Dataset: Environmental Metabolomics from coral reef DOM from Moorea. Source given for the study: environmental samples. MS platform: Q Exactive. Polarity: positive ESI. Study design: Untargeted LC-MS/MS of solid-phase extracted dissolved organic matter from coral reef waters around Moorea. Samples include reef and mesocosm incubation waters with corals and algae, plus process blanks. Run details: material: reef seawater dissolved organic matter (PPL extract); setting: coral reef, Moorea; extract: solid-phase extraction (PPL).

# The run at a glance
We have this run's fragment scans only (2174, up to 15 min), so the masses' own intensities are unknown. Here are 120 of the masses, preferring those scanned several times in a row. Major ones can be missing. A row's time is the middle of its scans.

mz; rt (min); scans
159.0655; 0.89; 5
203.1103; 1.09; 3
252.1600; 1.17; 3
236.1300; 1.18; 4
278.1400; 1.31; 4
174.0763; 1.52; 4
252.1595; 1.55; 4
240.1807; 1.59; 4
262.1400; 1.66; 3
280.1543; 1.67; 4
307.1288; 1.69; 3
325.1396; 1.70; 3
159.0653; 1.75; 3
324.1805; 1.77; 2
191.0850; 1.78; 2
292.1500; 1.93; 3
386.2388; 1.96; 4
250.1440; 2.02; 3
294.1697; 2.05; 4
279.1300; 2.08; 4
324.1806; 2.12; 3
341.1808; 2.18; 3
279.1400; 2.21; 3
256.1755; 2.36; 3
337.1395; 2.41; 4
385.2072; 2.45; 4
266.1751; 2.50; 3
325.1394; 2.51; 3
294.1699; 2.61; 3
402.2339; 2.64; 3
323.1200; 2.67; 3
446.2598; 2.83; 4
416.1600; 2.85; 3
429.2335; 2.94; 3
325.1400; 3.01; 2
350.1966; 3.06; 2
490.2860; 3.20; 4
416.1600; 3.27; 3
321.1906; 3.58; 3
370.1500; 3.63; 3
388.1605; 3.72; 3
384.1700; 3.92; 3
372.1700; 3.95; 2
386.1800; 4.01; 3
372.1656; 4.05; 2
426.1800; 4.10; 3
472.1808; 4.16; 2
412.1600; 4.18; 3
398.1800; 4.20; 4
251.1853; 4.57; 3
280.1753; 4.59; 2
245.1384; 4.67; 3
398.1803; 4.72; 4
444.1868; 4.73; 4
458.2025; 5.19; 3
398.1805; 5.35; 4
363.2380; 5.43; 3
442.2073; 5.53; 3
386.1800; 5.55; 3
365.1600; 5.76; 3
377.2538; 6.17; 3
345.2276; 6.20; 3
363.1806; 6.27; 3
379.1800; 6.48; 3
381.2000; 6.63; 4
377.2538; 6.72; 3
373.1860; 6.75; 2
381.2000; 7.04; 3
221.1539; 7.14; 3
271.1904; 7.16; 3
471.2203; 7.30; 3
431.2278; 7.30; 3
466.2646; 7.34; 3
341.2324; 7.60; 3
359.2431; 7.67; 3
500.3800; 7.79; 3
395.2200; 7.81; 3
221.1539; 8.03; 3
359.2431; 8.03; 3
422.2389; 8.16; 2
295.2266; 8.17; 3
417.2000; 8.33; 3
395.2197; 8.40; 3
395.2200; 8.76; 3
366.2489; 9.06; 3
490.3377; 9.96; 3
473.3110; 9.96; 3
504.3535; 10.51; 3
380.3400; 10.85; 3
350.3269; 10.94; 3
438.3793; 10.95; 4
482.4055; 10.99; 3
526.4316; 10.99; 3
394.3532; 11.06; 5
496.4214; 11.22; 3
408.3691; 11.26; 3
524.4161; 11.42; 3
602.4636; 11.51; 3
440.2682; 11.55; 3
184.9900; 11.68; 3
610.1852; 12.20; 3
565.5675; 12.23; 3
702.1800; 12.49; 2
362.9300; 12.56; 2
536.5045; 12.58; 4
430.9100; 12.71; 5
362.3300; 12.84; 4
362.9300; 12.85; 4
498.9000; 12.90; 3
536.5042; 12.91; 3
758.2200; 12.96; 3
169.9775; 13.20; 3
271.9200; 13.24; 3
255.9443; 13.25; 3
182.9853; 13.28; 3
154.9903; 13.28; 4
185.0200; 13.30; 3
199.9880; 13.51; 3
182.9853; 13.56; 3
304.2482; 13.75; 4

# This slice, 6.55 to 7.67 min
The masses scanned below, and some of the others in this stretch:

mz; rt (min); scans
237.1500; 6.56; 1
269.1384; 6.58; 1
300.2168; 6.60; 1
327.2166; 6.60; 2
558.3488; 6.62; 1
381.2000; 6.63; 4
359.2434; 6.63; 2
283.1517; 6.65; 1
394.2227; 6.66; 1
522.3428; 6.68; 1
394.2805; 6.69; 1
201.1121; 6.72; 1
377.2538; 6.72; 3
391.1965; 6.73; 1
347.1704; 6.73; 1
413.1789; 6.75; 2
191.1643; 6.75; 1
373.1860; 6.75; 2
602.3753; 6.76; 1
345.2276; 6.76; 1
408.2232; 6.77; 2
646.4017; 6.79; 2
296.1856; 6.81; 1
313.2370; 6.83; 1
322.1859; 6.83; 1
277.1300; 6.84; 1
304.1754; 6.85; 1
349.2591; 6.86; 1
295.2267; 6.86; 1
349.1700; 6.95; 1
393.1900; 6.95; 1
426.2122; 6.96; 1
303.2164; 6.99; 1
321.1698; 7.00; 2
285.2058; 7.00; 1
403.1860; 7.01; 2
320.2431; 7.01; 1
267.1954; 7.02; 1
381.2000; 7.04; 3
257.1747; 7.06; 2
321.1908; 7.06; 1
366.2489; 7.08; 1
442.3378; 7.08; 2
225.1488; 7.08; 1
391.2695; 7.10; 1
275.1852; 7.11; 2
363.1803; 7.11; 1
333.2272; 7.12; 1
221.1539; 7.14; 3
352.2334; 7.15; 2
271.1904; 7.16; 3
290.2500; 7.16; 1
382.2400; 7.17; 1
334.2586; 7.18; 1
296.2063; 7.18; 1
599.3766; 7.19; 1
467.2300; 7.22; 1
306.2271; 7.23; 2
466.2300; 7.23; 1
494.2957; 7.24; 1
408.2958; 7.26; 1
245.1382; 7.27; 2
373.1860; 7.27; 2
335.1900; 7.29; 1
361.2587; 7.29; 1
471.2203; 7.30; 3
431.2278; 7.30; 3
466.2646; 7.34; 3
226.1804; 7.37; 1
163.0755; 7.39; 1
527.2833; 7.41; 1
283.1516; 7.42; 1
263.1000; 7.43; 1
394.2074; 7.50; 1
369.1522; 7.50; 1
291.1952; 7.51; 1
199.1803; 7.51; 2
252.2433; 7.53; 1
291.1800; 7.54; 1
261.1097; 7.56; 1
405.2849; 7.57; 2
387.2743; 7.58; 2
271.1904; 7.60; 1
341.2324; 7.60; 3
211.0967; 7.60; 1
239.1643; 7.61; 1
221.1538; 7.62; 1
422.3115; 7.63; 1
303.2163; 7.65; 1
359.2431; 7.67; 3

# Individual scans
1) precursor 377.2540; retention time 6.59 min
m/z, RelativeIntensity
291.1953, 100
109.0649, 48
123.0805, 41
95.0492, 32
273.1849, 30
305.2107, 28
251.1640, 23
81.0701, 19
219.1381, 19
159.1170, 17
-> Likely formula C19H36O7 ([M+H]+, ion C19H37O7+). (p = 0.97). Likely class: Fatty Acyls.
Peaks:
305.2107: C19H29O3+
291.1953: C18H27O3+
273.1849: C18H25O2+
159.1170: C12H15+
123.0805: C8H11O+
109.0649: C7H9O+
95.0492: C6H7O+
81.0701: C6H9+

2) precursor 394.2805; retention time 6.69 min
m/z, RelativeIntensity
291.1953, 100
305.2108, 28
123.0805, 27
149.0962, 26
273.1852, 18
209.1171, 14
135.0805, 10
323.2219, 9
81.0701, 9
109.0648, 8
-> Comes out with scan 1, and the two masses fit one molecule, C19H36O7, as [M+H]+ there and [M+NH4]+ here. That would make the ion C19H40NO7+.
Peaks:
323.2219: C19H31O4+
305.2108: C19H29O3+
291.1953: C18H27O3+
209.1171: C12H17O3+
149.0962: C10H13O+
135.0805: C9H11O+
123.0805: C8H11O+
109.0648: C7H9O+
81.0701: C6H9+

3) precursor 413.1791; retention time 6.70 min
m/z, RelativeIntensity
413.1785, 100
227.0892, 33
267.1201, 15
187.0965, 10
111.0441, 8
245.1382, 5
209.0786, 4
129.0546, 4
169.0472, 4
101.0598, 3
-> Likely formula C18H30O9 ([M+Na]+, ion C18H30NaO9+). (p = 0.98).
Peaks:
413.1785: C18H30NaO9+ precursor
267.1201: C12H20NaO5+
245.1382: C12H21O5+
227.0892: C9H16NaO5+
209.0786: C9H14NaO4+
187.0965: C9H15O4+
169.0472: C6H10NaO4+
129.0546: C6H9O3+
111.0441: C6H7O2+
101.0598: C5H9O2+

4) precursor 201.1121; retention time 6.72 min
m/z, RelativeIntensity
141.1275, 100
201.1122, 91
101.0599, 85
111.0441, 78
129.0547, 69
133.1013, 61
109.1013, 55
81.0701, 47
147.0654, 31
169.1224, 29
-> Ion formula probably C10H17O4+. (p = 0.82).
Peaks:
201.1122: C10H17O4+ precursor
147.0654: C6H11O4+ (C4H6 lost)
129.0547: C6H9O3+ (C4H8O lost)
111.0441: C6H7O2+ (C4H10O2 lost)
109.1013: C8H13+ (C2H4O4 lost)
101.0599: C5H9O2+
81.0701: C6H9+

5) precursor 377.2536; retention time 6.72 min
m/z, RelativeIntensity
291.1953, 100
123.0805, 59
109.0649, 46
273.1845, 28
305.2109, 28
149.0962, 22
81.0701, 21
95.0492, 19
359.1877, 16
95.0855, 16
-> Likely formula C19H36O7 ([M+H]+, ion C19H37O7+). (p = 0.97).
Peaks:
305.2109: C19H29O3+
291.1953: C18H27O3+
273.1845: C18H25O2+
149.0962: C10H13O+
123.0805: C8H11O+
109.0649: C7H9O+
95.0855: C7H11+
95.0492: C6H7O+
81.0701: C6H9+

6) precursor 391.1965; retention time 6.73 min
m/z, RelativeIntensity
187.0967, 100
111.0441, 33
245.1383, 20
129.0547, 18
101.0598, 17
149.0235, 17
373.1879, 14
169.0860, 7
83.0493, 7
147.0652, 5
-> Appears at about the same time as scan 3, and the two masses fit one molecule, C18H30O9, as [M+Na]+ there and [M+H]+ here. So this ion is probably C18H31O9+.
Peaks:
245.1383: C12H21O5+
187.0967: C9H15O4+
169.0860: C9H13O3+
149.0235: C8H5O3+
147.0652: C6H11O4+
129.0547: C6H9O3+
111.0441: C6H7O2+
101.0598: C5H9O2+
83.0493: C5H7O+

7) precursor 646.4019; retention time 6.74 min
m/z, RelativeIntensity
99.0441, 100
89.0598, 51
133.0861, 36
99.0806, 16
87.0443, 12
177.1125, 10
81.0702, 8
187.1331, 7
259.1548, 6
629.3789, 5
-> Likely formula C29H56O14 ([M+NH4]+, ion C29H60NO14+). (p = 0.99).
Peaks:
259.1548: C13H23O5+
187.1331: C10H19O3+
177.1125: C8H17O4+
133.0861: C6H13O3+
99.0806: C6H11O+
99.0441: C5H7O2+
89.0598: C4H9O2+
87.0443: C4H7O2+
81.0702: C6H9+
Chance of each structure for C29H56O14 [M+NH4]+:
C#CCOCCOCCOCCOCCOCCOCCOCCOCCOCCOCCOCCOCCOCCO: 0.21
other: 0.79

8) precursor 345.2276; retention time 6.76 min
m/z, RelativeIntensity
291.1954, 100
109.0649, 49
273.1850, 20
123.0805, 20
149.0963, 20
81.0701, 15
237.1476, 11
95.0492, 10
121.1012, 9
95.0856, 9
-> Likely formula C18H32O6 ([M+H]+, ion C18H33O6+). (p = 0.85).
Peaks:
291.1954: C18H27O3+ (3 H2O lost)
273.1850: C18H25O2+
149.0963: C10H13O+
123.0805: C8H11O+
121.1012: C9H13+
109.0649: C7H9O+
95.0856: C7H11+
95.0492: C6H7O+
81.0701: C6H9+
Chance of each structure for C18H32O6 [M+H]+:
delta14-10-PhytoF, CCC(O)C=CC1OC(C(O)CCCCCCCC(=O)O)CC1O: 0.07
FA 18:2+4O, CCC(O)C1CC(O)C(C=CC(O)CCCCCCCC(=O)O)O1: 0.06
delta10-13-PhytoF, CCC1OC(C(O)C=CC(O)CCCCCCCC(=O)O)CC1O: 0.04
delta14-9-PhytoF, CCC(O)C=CC(O)C1CC(O)C(CCCCCCCC(=O)O)O1: 0.04
other: 0.79

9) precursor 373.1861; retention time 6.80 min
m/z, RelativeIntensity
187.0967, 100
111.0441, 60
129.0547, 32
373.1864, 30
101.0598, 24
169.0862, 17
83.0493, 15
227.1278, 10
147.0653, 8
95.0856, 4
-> Comes out with scan 3, and the two masses fit one molecule, C18H30O9, as [M+Na]+ there and [M+H-H2O]+ here. The ion is then C18H29O8+.
Peaks:
373.1864: C18H29O8+ precursor
227.1278: C12H19O4+
187.0967: C9H15O4+
169.0862: C9H13O3+
147.0653: C6H11O4+
129.0547: C6H9O3+
111.0441: C6H7O2+
101.0598: C5H9O2+
95.0856: C7H11+
83.0493: C5H7O+

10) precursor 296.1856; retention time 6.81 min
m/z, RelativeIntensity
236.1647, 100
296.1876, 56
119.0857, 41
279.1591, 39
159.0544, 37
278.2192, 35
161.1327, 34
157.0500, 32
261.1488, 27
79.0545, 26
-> Composition C16H26NO4+; not identified further. (p = 0.95).
Peaks:
296.1876: C16H26NO4+ precursor
279.1591: C16H23O4+ (NH3 lost)
261.1488: C16H21O3+ (H2O + NH3 lost)
236.1647: C14H22NO2+ (C2H4O2 lost)
161.1327: C12H17+
157.0500: C7H9O4+
119.0857: C9H11+
79.0545: C6H7+

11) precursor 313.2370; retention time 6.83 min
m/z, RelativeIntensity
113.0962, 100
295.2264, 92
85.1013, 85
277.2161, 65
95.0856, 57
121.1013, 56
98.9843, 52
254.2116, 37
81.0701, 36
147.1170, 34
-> Composition C18H33O4+; not identified further. (p = 0.99).
Peaks:
295.2264: C18H31O3+ (H2O lost)
277.2161: C18H29O2+ (2 H2O lost)
147.1170: C11H15+
121.1013: C9H13+
113.0962: C7H13O+
95.0856: C7H11+
85.1013: C6H13+
81.0701: C6H9+

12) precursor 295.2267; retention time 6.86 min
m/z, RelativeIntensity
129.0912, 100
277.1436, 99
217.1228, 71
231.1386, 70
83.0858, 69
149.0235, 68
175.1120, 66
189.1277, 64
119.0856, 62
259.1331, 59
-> Ion formula probably C18H31O3+. (p = 0.83).
Peaks:
129.0912: C7H13O2+
119.0856: C9H11+
83.0858: C6H11+

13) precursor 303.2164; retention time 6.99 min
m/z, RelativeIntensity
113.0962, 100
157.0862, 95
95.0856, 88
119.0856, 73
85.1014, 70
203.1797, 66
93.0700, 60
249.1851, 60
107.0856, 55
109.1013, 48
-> Likely formula C16H30O5 ([M+H]+, ion C16H31O5+). (p = 0.94).
Peaks:
249.1851: C16H25O2+ (3 H2O lost)
203.1797: C15H23+
157.0862: C8H13O3+
119.0856: C9H11+
113.0962: C7H13O+
109.1013: C8H13+
107.0856: C8H11+
95.0856: C7H11+
93.0700: C7H9+
85.1014: C6H13+

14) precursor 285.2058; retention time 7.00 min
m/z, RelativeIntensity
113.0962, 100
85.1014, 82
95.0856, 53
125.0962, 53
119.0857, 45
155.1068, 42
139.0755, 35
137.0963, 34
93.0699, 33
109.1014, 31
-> Comes out with scan 13, and together they fit one molecule, C16H30O5, as [M+H]+ there and [M+H-H2O]+ here. The ion is then C16H29O4+.
Peaks:
155.1068: C9H15O2+
139.0755: C8H11O2+
137.0963: C9H13O+
125.0962: C8H13O+
119.0857: C9H11+
113.0962: C7H13O+
109.1014: C8H13+
95.0856: C7H11+
93.0699: C7H9+
85.1014: C6H13+

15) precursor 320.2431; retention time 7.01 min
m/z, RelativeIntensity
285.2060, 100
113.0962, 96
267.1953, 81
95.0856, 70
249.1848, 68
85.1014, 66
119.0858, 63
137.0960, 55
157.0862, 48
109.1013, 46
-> Appears at about the same time as scan 13, and the two masses fit one molecule, C16H30O5, as [M+H]+ there and [M+NH4]+ here. That would make the ion C16H34NO5+.
Peaks:
285.2060: C16H29O4+ (H2O + NH3 lost)
267.1953: C16H27O3+ (2 H2O + NH3 lost)
249.1848: C16H25O2+
157.0862: C8H13O3+
137.0960: C9H13O+
119.0858: C9H11+
113.0962: C7H13O+
109.1013: C8H13+
95.0856: C7H11+
85.1014: C6H13+

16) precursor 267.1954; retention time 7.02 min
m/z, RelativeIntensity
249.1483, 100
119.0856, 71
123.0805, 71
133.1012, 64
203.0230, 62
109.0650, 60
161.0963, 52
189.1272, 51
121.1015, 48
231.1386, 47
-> Appears at about the same time as scan 13, and the two masses fit one molecule, C16H30O5, as [M+H]+ there and [M+H-2H2O]+ here. That would make the ion C16H27O3+.
Peaks:
189.1272: C13H17O+
133.1012: C10H13+
123.0805: C8H11O+
121.1015: C9H13+
119.0856: C9H11+
109.0650: C7H9O+

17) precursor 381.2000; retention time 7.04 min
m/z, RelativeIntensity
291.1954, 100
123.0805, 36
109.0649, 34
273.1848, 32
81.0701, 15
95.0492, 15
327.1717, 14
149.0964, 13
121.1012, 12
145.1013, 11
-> Low-mass fragments fit 149.0964 C10H13O+, 145.1013 C11H13+, 123.0805 C8H11O+, 121.1012 C9H13+, 109.0649 C7H9O+, 95.0492 C6H7O+, 81.0701 C6H9+. Formula: undetermined. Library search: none.

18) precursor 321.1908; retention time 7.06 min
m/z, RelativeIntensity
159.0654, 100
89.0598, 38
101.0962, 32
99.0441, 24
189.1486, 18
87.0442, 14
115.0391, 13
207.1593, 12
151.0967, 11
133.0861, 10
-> Likely formula C15H28O7 ([M+H]+, ion C15H29O7+). (p = 0.98).
Peaks:
207.1593: C10H23O4+
189.1486: C10H21O3+
159.0654: C7H11O4+
151.0967: C6H15O4+
133.0861: C6H13O3+
115.0391: C5H7O3+
101.0962: C6H13O+
99.0441: C5H7O2+
89.0598: C4H9O2+
87.0442: C4H7O2+

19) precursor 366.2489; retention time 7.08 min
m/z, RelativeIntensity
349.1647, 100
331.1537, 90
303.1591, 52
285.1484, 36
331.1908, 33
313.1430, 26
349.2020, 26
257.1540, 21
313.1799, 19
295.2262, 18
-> Formula: undetermined. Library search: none.

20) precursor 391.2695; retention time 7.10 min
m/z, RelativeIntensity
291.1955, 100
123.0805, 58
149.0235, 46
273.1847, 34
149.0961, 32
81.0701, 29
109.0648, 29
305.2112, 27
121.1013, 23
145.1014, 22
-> Likely formula C20H38O7 ([M+H]+, ion C20H39O7+). (p = 0.72).
Peaks:
305.2112: C19H29O3+
291.1955: C18H27O3+
273.1847: C18H25O2+
149.0961: C10H13O+
149.0235: C8H5O3+
145.1014: C11H13+
123.0805: C8H11O+
121.1013: C9H13+
109.0648: C7H9O+
81.0701: C6H9+

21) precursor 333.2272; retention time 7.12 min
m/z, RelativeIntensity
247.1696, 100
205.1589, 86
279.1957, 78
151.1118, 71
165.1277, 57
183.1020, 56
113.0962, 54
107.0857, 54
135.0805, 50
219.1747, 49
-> Likely formula C17H32O6 ([M+H]+, ion C17H33O6+). (p = 0.84).
Peaks:
279.1957: C17H27O3+ (3 H2O lost)
247.1696: C16H23O2+
219.1747: C15H23O+
205.1589: C14H21O+
183.1020: C10H15O3+
165.1277: C11H17O+
151.1118: C10H15O+
135.0805: C9H11O+
113.0962: C7H13O+
107.0857: C8H11+

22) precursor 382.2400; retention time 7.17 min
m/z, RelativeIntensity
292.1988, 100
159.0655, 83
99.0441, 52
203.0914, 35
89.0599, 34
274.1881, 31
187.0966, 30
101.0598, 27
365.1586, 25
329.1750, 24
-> Low-mass fragments fit 159.0655 C7H11O4+, 101.0598 C5H9O2+, 99.0441 C5H7O2+, 89.0599 C4H9O2+. Formula: undetermined. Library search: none.

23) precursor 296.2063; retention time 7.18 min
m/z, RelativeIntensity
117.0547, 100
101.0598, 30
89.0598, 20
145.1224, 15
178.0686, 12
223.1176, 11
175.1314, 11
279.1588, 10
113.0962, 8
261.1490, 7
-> Likely formula C13H26O6 ([M+NH4]+, ion C13H30NO6+). (p = 0.90).
Peaks:
223.1176: C9H19O6+ (C4H11N lost)
145.1224: C8H17O2+
117.0547: C5H9O3+
113.0962: C7H13O+
101.0598: C5H9O2+
89.0598: C4H9O2+
Chance of each structure for C13H26O6 [M+NH4]+:
methyl 2-[2-[2-(2-butoxyethoxy)ethoxy]ethoxy]acetate, CCCCOCCOCCOCCOCC(=O)OC: 0.44
3-[2-[2-(2-butoxyethoxy)ethoxy]ethoxy]propanoic acid, CCCCOCCOCCOCCOCCC(=O)O: 0.03
other: 0.53

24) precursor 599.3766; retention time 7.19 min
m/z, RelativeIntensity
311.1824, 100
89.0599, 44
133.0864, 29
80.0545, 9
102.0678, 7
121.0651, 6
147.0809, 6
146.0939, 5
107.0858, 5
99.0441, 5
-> Likely formula C15H28O5 ([2M+Na]+, ion C30H56NaO10+). Another ion of the same compound would help confirm this. (p = 0.93).
Peaks:
311.1824: C15H28NaO5+
147.0809: C10H11O+
133.0864: C6H13O3+
121.0651: C8H9O+
107.0858: C8H11+
99.0441: C5H7O2+
89.0599: C4H9O2+

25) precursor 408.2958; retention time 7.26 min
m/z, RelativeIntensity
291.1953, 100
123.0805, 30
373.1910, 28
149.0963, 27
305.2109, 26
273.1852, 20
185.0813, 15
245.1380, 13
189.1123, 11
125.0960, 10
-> Likely formula C20H38O7 ([M+NH4]+, ion C20H42NO7+). (p = 0.94).
Peaks:
305.2109: C19H29O3+
291.1953: C18H27O3+
189.1123: C9H17O4+
185.0813: C9H13O4+
149.0963: C10H13O+
125.0960: C8H13O+
123.0805: C8H11O+

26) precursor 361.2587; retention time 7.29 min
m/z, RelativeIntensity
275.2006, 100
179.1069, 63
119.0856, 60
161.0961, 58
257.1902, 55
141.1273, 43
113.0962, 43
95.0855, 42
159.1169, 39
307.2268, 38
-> Likely formula C19H36O6 ([M+H]+, ion C19H37O6+). (p = 0.97).
Peaks:
307.2268: C19H31O3+ (3 H2O lost)
275.2006: C18H27O2+
257.1902: C18H25O+
179.1069: C11H15O2+
161.0961: C11H13O+
159.1169: C12H15+
141.1273: C9H17O+
119.0856: C9H11+
113.0962: C7H13O+
95.0855: C7H11+

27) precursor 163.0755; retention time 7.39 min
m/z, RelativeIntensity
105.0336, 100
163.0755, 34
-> Composition C10H11O2+; not identified further. (p = 1.00).
Peaks:
163.0755: C10H11O2+ precursor
105.0336: C7H5O+ (C3H6O lost)

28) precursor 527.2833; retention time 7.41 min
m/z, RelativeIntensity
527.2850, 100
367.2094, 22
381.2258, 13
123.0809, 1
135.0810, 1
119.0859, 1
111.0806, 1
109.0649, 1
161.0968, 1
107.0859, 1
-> Losses from the precursor: C6H10O4 to 381.2258. Low-mass fragments fit 135.0810 C9H11O+, 123.0809 C8H11O+, 119.0859 C9H11+, 111.0806 C7H11O+, 109.0649 C7H9O+, 107.0859 C8H11+. Tentative formulas, best first: C25H44NaO10+ 0.31. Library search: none.

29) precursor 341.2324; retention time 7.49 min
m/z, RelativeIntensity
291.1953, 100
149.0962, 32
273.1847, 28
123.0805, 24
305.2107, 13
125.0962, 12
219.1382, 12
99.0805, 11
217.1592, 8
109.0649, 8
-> Likely formula C19H32O5 ([M+H]+, ion C19H33O5+). (p = 0.97).
Peaks:
305.2107: C19H29O3+ (2 H2O lost)
291.1953: C18H27O3+
273.1847: C18H25O2+
149.0962: C10H13O+
125.0962: C8H13O+
123.0805: C8H11O+
109.0649: C7H9O+
99.0805: C6H11O+

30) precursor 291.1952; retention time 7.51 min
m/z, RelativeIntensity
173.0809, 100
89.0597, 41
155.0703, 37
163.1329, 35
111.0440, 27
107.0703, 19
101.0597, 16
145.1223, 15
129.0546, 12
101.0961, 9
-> Composition C18H27O3+; not identified further. (p = 0.99).
Peaks:
163.1329: C8H19O3+
155.0703: C8H11O3+
145.1223: C8H17O2+
129.0546: C6H9O3+
111.0440: C6H7O2+
107.0703: C4H11O3+
101.0961: C6H13O+
101.0597: C5H9O2+

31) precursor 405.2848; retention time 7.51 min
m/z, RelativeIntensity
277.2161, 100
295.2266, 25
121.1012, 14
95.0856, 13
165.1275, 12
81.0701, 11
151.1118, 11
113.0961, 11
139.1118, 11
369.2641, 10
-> A weak lead: MG 18:1;O3, C21H40O7, [M+H]+. (p = 0.54).
Peaks:
369.2641: C21H37O5+ (2 H2O lost)
295.2266: C18H31O3+
277.2161: C18H29O2+
165.1275: C11H17O+
151.1118: C10H15O+
139.1118: C9H15O+
121.1012: C9H13+
113.0961: C7H13O+
95.0856: C7H11+
81.0701: C6H9+

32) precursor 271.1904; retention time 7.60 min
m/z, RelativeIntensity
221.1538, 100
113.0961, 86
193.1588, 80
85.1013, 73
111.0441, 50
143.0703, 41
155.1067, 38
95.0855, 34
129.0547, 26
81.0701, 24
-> Likely formula C15H26O4 ([M+H]+, ion C15H27O4+). (p = 0.98).
Peaks:
221.1538: C14H21O2+
193.1588: C13H21O+ (C2H6O3 lost)
155.1067: C9H15O2+
143.0703: C7H11O3+
129.0547: C6H9O3+
113.0961: C7H13O+
111.0441: C6H7O2+
95.0855: C7H11+
85.1013: C6H13+
81.0701: C6H9+

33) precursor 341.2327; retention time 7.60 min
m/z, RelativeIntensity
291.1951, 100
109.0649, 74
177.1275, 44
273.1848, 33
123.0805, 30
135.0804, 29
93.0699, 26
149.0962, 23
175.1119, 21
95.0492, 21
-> Likely formula C19H32O5 ([M+H]+, ion C19H33O5+). (p = 0.94).
Peaks:
291.1951: C18H27O3+
273.1848: C18H25O2+
177.1275: C12H17O+
175.1119: C12H15O+
149.0962: C10H13O+
135.0804: C9H11O+
123.0805: C8H11O+
109.0649: C7H9O+
95.0492: C6H7O+
93.0699: C7H9+

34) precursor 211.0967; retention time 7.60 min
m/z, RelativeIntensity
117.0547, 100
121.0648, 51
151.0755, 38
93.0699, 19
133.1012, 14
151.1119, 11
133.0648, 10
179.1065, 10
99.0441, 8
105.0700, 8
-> Composition C11H15O4+; not identified further. (p = 1.00).
Peaks:
151.0755: C9H11O2+ (C2H4O2 lost)
133.1012: C10H13+ (CH2O4 lost)
133.0648: C9H9O+ (C2H6O3 lost)
121.0648: C8H9O+ (C3H6O3 lost)
117.0547: C5H9O3+ (C6H6O lost)
105.0700: C8H9+
99.0441: C5H7O2+
93.0699: C7H9+

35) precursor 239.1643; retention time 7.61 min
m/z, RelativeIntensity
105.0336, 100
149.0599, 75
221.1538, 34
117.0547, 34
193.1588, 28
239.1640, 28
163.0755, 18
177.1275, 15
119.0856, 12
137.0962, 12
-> Composition C14H23O3+; not identified further. (p = 0.97).
Peaks:
239.1640: C14H23O3+ precursor
221.1538: C14H21O2+ (H2O lost)
193.1588: C13H21O+ (CH2O2 lost)
177.1275: C12H17O+ (C2H6O2 lost)
137.0962: C9H13O+
119.0856: C9H11+
117.0547: C5H9O3+
105.0336: C7H5O+

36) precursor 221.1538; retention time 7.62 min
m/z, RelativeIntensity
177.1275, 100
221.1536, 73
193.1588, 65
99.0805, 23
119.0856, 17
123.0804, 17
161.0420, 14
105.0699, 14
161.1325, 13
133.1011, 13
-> Composition C14H21O2+; not identified further. (p = 1.00).
Peaks:
221.1536: C14H21O2+ precursor
193.1588: C13H21O+ (CO lost)
177.1275: C12H17O+ (C2H4O lost)
161.1325: C12H17+ (C2H4O2 lost)
133.1011: C10H13+ (C4H8O2 lost)
123.0804: C8H11O+ (C6H10O lost)
119.0856: C9H11+
105.0699: C8H9+
99.0805: C6H11O+

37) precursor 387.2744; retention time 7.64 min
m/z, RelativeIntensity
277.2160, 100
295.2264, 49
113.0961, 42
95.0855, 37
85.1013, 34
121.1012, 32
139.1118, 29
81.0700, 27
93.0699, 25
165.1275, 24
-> Comes out with scan 31, and the two masses fit one molecule, C21H40O7, as [M+H]+ there and [M+H-H2O]+ here. So this ion is probably C21H39O6+.
Peaks:
295.2264: C18H31O3+ (C3H8O3 lost)
277.2160: C18H29O2+
165.1275: C11H17O+
139.1118: C9H15O+
121.1012: C9H13+
113.0961: C7H13O+
95.0855: C7H11+
93.0699: C7H9+
85.1013: C6H13+
81.0700: C6H9+

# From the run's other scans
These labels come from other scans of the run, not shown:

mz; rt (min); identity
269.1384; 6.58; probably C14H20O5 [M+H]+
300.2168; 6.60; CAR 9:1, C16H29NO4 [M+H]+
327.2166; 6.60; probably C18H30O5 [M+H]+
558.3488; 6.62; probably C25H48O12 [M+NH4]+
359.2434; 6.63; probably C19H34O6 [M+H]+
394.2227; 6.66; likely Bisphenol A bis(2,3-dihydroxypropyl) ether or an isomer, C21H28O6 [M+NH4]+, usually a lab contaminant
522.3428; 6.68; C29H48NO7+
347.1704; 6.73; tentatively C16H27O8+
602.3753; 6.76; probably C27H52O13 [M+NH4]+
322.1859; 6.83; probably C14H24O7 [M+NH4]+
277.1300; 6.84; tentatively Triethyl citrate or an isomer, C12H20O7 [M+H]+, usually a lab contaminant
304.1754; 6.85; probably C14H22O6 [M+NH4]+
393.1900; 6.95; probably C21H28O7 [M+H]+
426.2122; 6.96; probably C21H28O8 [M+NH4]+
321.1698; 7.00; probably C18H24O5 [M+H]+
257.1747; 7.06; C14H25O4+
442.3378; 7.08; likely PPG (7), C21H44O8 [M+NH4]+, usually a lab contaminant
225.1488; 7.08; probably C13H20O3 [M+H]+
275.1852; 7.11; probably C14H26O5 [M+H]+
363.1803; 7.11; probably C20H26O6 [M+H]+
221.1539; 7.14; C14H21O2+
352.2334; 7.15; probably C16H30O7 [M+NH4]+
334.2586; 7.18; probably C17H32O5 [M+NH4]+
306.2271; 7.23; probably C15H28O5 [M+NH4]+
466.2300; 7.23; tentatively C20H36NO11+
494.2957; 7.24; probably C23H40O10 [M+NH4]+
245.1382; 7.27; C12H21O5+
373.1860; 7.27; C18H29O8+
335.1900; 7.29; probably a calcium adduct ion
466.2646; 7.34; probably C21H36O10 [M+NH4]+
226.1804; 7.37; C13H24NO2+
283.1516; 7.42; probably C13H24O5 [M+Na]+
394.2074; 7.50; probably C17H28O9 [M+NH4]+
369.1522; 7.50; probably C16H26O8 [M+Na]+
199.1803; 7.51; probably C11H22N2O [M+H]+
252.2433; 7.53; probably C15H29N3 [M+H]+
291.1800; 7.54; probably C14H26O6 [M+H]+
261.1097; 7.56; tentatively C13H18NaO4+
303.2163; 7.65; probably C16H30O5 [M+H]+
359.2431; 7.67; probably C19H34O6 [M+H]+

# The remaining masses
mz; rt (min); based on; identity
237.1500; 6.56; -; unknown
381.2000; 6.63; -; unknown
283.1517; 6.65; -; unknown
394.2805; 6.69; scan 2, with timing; probably [M+NH4]+ of the molecule that gives 377.2538 (C19H36O7)
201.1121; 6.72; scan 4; tentatively C10H17O4+
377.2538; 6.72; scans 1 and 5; probably C19H36O7 [M+H]+
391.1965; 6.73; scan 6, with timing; probably [M+H]+ of the molecule that gives 413.1789 (C18H30O9)
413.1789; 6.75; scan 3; probably C18H30O9 [M+Na]+
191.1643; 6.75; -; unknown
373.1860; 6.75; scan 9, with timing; probably [M+H-H2O]+ of the molecule that gives 413.1789 (C18H30O9)
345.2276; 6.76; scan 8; probably C18H32O6 [M+H]+
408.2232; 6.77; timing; probably [M+NH4]+ of the molecule that gives 413.1789 (C18H30O9)
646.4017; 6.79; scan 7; probably C29H56O14 [M+NH4]+
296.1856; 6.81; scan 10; C16H26NO4+
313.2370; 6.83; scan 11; C18H33O4+
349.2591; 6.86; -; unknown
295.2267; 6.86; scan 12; tentatively C18H31O3+
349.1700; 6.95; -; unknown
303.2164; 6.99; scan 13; probably C16H30O5 [M+H]+
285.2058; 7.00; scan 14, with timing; probably [M+H-H2O]+ of the molecule that gives 303.2164 (C16H30O5)
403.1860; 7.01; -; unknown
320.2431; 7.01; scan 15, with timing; probably [M+NH4]+ of the molecule that gives 303.2164 (C16H30O5)
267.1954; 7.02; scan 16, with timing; probably [M+H-2H2O]+ of the molecule that gives 303.2164 (C16H30O5)
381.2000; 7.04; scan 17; unknown
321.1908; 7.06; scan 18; probably C15H28O7 [M+H]+
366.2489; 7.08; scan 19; unknown
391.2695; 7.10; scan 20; probably C20H38O7 [M+H]+
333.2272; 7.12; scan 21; probably C17H32O6 [M+H]+
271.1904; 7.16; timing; probably [M+H-H2O]+ of the molecule that gives 306.2271 (C15H28O5)
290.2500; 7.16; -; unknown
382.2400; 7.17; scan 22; unknown
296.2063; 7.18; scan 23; probably C13H26O6 [M+NH4]+
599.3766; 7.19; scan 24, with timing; probably [2M+Na]+ of the molecule that gives 306.2271 (C15H28O5)
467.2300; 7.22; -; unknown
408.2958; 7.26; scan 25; probably C20H38O7 [M+NH4]+
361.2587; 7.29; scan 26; probably C19H36O6 [M+H]+
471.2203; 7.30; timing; probably [M+Na]+ of the molecule that gives 466.2646 (C21H36O10)
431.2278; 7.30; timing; probably [M+H-H2O]+ of the molecule that gives 466.2646 (C21H36O10)
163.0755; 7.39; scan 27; C10H11O2+
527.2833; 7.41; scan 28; unknown
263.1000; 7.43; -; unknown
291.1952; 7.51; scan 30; C18H27O3+
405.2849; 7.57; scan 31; tentatively MG 18:1;O3, C21H40O7 [M+H]+
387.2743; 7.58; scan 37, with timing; probably [M+H-H2O]+ of the molecule that gives 405.2849 (tentatively MG 18:1;O3)
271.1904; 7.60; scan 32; probably C15H26O4 [M+H]+
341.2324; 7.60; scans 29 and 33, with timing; probably [M+H-H2O]+ of the molecule that gives 359.2431 (C19H34O6)
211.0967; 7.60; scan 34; C11H15O4+
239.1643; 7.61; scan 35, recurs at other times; C14H23O3+ (perhaps background, or a peak's tail)
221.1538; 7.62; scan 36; C14H21O2+
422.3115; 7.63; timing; probably [M+NH4]+ of the molecule that gives 405.2849 (tentatively MG 18:1;O3)

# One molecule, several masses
- At 6.72 min, 2 masses probably come from one molecule, C19H36O7: 377.2538 [M+H]+ and 394.2805 [M+NH4]+.
- At 6.75 min, 4 masses probably come from one molecule, C18H30O9: 413.1789 [M+Na]+, 391.1965 [M+H]+, 408.2232 [M+NH4]+ and 373.1860 [M+H-H2O]+.
- At 6.99 min, 4 masses probably come from one molecule, C16H30O5: 303.2164 [M+H]+, 320.2431 [M+NH4]+, 285.2058 [M+H-H2O]+ and 267.1954 [M+H-2H2O]+.
- At 7.23 min, 3 masses probably come from one molecule, C15H28O5: 306.2271 [M+NH4]+, 271.1904 [M+H-H2O]+ and 599.3766 [2M+Na]+.
- At 7.34 min, 3 masses probably come from one molecule, C21H36O10: 466.2646 [M+NH4]+, 471.2203 [M+Na]+ and 431.2278 [M+H-H2O]+.
- At 7.57 min, 3 masses probably come from one molecule, tentatively MG 18:1;O3 (C21H40O7): 405.2849 [M+H]+, 422.3115 [M+NH4]+ and 387.2743 [M+H-H2O]+.
- At 7.67 min, 2 masses probably come from one molecule, C19H34O6: 359.2431 [M+H]+ and 341.2324 [M+H-H2O]+.